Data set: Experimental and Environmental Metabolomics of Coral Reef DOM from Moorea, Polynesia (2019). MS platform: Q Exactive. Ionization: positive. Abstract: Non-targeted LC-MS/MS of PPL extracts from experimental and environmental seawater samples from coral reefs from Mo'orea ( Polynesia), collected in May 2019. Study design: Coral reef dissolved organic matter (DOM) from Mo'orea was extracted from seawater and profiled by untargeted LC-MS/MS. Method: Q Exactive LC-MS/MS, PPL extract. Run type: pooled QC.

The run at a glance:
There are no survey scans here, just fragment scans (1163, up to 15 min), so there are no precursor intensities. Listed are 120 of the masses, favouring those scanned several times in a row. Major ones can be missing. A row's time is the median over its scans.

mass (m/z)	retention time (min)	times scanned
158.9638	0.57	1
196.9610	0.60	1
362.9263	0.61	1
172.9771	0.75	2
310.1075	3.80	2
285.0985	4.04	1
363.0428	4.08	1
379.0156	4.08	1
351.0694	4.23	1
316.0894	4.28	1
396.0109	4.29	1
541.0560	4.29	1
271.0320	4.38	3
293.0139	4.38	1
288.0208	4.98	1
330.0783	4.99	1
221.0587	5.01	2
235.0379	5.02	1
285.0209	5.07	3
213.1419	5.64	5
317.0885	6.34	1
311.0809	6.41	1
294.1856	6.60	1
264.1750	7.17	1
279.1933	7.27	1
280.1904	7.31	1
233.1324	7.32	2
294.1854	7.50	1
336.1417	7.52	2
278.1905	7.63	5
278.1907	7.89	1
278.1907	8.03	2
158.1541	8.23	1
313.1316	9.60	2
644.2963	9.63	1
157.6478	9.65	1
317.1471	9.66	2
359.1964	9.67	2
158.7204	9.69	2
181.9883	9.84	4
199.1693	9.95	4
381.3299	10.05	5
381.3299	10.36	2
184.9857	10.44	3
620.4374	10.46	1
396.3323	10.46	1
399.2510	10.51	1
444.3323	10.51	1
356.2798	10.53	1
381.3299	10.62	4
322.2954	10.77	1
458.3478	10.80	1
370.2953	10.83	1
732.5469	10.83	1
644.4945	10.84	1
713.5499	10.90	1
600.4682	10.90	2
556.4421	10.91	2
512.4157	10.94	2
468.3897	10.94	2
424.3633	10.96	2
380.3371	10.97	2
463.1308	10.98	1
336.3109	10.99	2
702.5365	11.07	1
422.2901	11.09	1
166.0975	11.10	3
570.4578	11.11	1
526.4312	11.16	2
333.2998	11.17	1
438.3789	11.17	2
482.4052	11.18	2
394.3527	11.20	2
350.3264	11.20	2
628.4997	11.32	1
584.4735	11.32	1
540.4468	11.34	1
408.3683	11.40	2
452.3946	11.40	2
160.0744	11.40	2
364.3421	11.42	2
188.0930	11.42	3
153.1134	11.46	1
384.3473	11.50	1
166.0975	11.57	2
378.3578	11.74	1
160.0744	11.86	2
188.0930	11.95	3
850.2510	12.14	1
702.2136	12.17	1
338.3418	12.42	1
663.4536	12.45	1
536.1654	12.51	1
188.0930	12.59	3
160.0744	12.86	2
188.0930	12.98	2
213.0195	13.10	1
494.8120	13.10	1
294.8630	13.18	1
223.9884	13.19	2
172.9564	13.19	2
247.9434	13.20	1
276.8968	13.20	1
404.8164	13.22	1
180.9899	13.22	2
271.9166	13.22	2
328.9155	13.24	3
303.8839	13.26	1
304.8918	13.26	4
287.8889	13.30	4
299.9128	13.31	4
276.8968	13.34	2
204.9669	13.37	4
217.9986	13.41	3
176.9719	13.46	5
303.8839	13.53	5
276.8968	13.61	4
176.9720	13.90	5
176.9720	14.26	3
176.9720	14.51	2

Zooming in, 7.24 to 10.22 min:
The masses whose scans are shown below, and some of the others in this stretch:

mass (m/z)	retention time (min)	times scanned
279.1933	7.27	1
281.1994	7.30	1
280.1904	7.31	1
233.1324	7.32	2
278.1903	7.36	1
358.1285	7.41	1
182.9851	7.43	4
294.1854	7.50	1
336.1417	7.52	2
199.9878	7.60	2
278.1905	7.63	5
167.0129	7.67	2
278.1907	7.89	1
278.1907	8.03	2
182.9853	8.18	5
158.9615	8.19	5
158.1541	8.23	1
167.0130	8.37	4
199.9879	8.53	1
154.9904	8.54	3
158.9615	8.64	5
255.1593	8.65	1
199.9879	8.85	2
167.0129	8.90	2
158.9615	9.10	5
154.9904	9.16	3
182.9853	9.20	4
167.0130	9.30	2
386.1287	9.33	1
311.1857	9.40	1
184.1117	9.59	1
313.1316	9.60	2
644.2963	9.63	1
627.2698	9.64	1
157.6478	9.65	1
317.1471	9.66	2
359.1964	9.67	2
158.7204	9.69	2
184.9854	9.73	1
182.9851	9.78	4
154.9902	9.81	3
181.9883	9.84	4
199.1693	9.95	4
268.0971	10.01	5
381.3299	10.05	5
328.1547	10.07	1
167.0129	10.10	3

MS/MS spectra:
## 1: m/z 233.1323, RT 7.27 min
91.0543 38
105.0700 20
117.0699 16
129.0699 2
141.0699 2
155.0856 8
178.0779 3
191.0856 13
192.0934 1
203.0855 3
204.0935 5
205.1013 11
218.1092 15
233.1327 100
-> The ion is C18H17+. Confidence 1.00.
Assigned peaks: 91.0543 C7H7+; 105.0700 C8H9+; 117.0699 C9H9+; 129.0699 C10H9+; 141.0699 C11H9+; 155.0856 C12H11+; 191.0856 C15H11+; 203.0855 C16H11+; 204.0935 C16H12+•; 205.1013 C16H13+; 218.1092 C17H14+•; 233.1327 precursor

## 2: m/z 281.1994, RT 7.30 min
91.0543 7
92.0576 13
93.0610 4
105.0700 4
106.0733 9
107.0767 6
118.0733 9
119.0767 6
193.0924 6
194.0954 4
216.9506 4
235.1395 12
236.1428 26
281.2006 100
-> Losses from the precursor: C2H7N to 236.1428.

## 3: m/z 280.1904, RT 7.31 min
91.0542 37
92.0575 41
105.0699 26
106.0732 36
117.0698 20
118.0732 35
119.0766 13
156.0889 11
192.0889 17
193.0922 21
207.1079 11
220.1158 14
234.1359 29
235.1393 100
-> Not annotated.

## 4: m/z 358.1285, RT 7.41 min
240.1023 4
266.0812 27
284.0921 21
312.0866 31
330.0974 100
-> Ion formula probably C19H20NO6+. Confidence 0.88.
Assigned peaks: 266.0812 C16H12NO3+; 284.0921 C16H14NO4+; 312.0866 C17H14NO5+; 330.0974 C17H16NO6+

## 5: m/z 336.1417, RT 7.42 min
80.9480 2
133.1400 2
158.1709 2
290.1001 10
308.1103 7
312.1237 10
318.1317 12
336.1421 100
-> The ion is C15H23NNaO6+. This ion alone may not settle the call. Confidence 0.97.
Assigned peaks: 290.1001 C13H17NNaO5+; 308.1103 C13H19NNaO6+; 318.1317 C15H21NNaO5+; 336.1421 precursor

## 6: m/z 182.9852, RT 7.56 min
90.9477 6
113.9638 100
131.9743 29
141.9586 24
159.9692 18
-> Reads as inorganic or metal-containing ion. Confidence 0.80.

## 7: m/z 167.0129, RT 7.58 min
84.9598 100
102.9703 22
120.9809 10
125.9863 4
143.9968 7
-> Reads as inorganic or metal-containing ion. Confidence 0.80.

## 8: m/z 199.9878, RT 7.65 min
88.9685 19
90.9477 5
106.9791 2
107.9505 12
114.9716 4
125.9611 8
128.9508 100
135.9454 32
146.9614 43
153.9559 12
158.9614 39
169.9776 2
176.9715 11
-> Reads as inorganic or metal-containing ion. Confidence 0.80.

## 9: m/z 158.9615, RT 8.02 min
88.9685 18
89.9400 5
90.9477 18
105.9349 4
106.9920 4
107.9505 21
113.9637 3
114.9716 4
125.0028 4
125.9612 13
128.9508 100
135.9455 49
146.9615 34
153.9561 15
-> Reads as salt cluster ion. Confidence 0.80.

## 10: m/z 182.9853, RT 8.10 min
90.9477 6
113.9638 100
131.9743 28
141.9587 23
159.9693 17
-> Reads as inorganic or metal-containing ion. Confidence 0.80.

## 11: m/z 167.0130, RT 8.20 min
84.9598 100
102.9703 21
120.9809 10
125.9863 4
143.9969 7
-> Reads as inorganic or metal-containing ion. Confidence 0.80.

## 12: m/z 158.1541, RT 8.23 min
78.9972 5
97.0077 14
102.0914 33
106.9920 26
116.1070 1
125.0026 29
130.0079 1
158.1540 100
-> Likely formula C9H19NO ([M+H]+, ion C9H20NO+).

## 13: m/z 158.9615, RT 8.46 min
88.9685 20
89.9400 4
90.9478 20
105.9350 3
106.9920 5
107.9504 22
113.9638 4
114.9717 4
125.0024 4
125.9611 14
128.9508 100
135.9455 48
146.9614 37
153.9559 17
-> Reads as salt cluster ion. Confidence 0.80.

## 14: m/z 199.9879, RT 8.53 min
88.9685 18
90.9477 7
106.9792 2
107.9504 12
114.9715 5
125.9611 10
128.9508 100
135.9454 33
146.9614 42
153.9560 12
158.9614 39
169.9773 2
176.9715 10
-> Reads as inorganic or metal-containing ion. Confidence 0.80.

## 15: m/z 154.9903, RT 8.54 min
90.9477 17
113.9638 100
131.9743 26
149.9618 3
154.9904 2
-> Reads as inorganic or metal-containing ion. Confidence 0.80.

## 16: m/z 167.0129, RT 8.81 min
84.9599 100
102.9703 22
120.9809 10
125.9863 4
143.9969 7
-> Reads as inorganic or metal-containing ion. Confidence 0.80.

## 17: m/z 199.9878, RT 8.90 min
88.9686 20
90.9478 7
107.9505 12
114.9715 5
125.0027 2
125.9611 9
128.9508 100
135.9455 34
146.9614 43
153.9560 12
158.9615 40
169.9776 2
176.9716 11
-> Reads as inorganic or metal-containing ion. Confidence 0.80.

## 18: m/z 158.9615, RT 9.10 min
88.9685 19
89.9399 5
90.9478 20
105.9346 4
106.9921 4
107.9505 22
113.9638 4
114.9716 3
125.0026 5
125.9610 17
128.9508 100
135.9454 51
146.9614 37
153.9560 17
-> Reads as salt cluster ion. Confidence 0.80.

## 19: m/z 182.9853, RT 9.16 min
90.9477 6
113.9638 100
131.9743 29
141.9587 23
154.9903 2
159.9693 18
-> Reads as inorganic or metal-containing ion. Confidence 0.80.

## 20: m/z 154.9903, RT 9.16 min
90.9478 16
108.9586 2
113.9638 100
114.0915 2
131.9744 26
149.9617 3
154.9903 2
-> Reads as inorganic or metal-containing ion. Confidence 0.80.

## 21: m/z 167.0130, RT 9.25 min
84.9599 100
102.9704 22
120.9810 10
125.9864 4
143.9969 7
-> Reads as inorganic or metal-containing ion. Confidence 0.80.

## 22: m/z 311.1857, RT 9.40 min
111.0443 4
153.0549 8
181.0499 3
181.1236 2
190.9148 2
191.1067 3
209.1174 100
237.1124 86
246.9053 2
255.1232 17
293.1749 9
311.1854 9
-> Likely formula C17H26O5 ([M+H]+, ion C17H27O5+). Confidence 0.83.
Assigned peaks: 153.0549 C8H9O3+; 209.1174 C12H17O3+; 237.1124 C13H17O4+; 255.1232 C13H19O5+; 293.1749 C17H25O4+; 311.1854 precursor

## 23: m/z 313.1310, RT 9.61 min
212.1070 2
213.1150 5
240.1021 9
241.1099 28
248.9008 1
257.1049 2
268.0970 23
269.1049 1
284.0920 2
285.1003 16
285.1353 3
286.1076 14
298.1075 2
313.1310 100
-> Formula candidates: C15H22ClN2O3+ 0.08. Losses from the precursor: CO to 285.1353, C2H4 to 285.1003.

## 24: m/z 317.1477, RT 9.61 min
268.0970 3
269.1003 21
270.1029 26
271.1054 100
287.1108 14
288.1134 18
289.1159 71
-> Losses from the precursor: C2H4 to 289.1159, C2H6O to 271.1054.

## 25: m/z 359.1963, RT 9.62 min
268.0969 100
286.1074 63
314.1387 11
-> Ion formula probably C20H27N2O4+. Some main peaks are unassigned, so the spectrum may be mixed.

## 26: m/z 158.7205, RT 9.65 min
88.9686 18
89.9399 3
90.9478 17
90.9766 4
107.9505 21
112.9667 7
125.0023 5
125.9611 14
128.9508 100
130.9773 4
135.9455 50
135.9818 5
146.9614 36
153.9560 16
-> Reads as inorganic or metal-containing ion. Confidence 0.80.

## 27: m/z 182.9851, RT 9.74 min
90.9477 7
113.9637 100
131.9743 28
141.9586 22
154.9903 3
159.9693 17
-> Reads as inorganic or metal-containing ion. Confidence 0.80.

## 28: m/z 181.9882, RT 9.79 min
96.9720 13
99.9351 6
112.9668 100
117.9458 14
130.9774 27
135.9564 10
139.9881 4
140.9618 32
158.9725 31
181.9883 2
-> Reads as inorganic or metal-containing ion. Confidence 0.80.

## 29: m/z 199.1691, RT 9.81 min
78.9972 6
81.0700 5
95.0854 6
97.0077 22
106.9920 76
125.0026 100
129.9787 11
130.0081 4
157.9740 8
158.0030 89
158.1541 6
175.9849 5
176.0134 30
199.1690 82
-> Ion formula probably C12H23O2+. May be an in-source fragment. Some main peaks are unassigned, so the spectrum may be mixed.

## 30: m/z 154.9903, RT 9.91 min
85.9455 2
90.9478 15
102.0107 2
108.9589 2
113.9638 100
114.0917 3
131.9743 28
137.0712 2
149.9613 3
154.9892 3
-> Reads as inorganic or metal-containing ion. Confidence 0.80.

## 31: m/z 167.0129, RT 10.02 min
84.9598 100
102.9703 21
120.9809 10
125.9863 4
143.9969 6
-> Reads as inorganic or metal-containing ion. Confidence 0.80.

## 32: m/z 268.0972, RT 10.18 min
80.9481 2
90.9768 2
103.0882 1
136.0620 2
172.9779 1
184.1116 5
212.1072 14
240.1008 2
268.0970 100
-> Ion formula probably C16H14NO3+. Confidence 0.85. Class: Coumarins and derivatives. This scan alone may not settle the call.
Assigned peaks: 184.1116 C13H14N+; 212.1072 C14H14NO+; 268.0970 precursor

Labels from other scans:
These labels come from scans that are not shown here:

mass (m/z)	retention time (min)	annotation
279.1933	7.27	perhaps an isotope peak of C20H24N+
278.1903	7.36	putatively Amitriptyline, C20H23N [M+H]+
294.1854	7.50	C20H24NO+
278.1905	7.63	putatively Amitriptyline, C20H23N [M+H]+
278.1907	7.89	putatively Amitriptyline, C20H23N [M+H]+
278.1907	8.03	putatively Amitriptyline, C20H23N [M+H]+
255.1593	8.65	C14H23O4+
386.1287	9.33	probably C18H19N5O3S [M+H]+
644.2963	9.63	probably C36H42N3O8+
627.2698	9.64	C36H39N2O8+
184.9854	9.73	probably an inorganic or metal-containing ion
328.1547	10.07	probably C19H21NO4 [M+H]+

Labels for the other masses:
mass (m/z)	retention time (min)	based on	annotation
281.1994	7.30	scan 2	unassigned
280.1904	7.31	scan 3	unassigned
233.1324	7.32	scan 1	C18H17+
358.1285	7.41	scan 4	tentatively C19H20NO6+
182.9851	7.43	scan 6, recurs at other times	probably an inorganic or metal-containing ion (perhaps background, or a peak's tail)
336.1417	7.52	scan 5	probably C15H23NNaO6+
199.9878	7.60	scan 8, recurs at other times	probably an inorganic or metal-containing ion (perhaps background, or a peak's tail)
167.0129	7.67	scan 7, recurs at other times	probably an inorganic or metal-containing ion (perhaps background, or a peak's tail)
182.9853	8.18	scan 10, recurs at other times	probably an inorganic or metal-containing ion (perhaps background, or a peak's tail)
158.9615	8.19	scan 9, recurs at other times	probably a salt cluster ion (perhaps background, or a peak's tail)
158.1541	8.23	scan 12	probably C9H19NO [M+H]+
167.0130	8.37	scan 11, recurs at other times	probably an inorganic or metal-containing ion (perhaps background, or a peak's tail)
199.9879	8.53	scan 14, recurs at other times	probably an inorganic or metal-containing ion (perhaps background, or a peak's tail)
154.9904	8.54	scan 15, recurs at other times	probably an inorganic or metal-containing ion (perhaps background, or a peak's tail)
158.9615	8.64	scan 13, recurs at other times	probably a salt cluster ion (perhaps background, or a peak's tail)
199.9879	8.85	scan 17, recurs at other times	probably an inorganic or metal-containing ion (perhaps background, or a peak's tail)
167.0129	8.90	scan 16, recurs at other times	probably an inorganic or metal-containing ion (perhaps background, or a peak's tail)
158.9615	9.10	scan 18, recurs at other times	probably a salt cluster ion (perhaps background, or a peak's tail)
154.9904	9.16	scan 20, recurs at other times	probably an inorganic or metal-containing ion (perhaps background, or a peak's tail)
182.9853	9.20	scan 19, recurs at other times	probably an inorganic or metal-containing ion (perhaps background, or a peak's tail)
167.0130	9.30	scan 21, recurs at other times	probably an inorganic or metal-containing ion (perhaps background, or a peak's tail)
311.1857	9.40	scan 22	probably C17H26O5 [M+H]+
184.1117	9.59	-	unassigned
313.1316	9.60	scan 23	unassigned
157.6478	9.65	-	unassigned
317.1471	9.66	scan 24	unassigned
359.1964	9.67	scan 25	tentatively C20H27N2O4+ (the spectrum may be mixed)
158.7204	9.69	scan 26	probably an inorganic or metal-containing ion
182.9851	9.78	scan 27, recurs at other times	probably an inorganic or metal-containing ion (perhaps background, or a peak's tail)
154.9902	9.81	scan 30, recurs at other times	probably an inorganic or metal-containing ion (perhaps background, or a peak's tail)
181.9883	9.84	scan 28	probably an inorganic or metal-containing ion
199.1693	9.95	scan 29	tentatively C12H23O2+ (the spectrum may be mixed)
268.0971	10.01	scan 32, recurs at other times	tentatively C16H14NO3+ (perhaps background, or a peak's tail)
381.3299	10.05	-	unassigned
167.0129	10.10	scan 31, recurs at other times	probably an inorganic or metal-containing ion (perhaps background, or a peak's tail)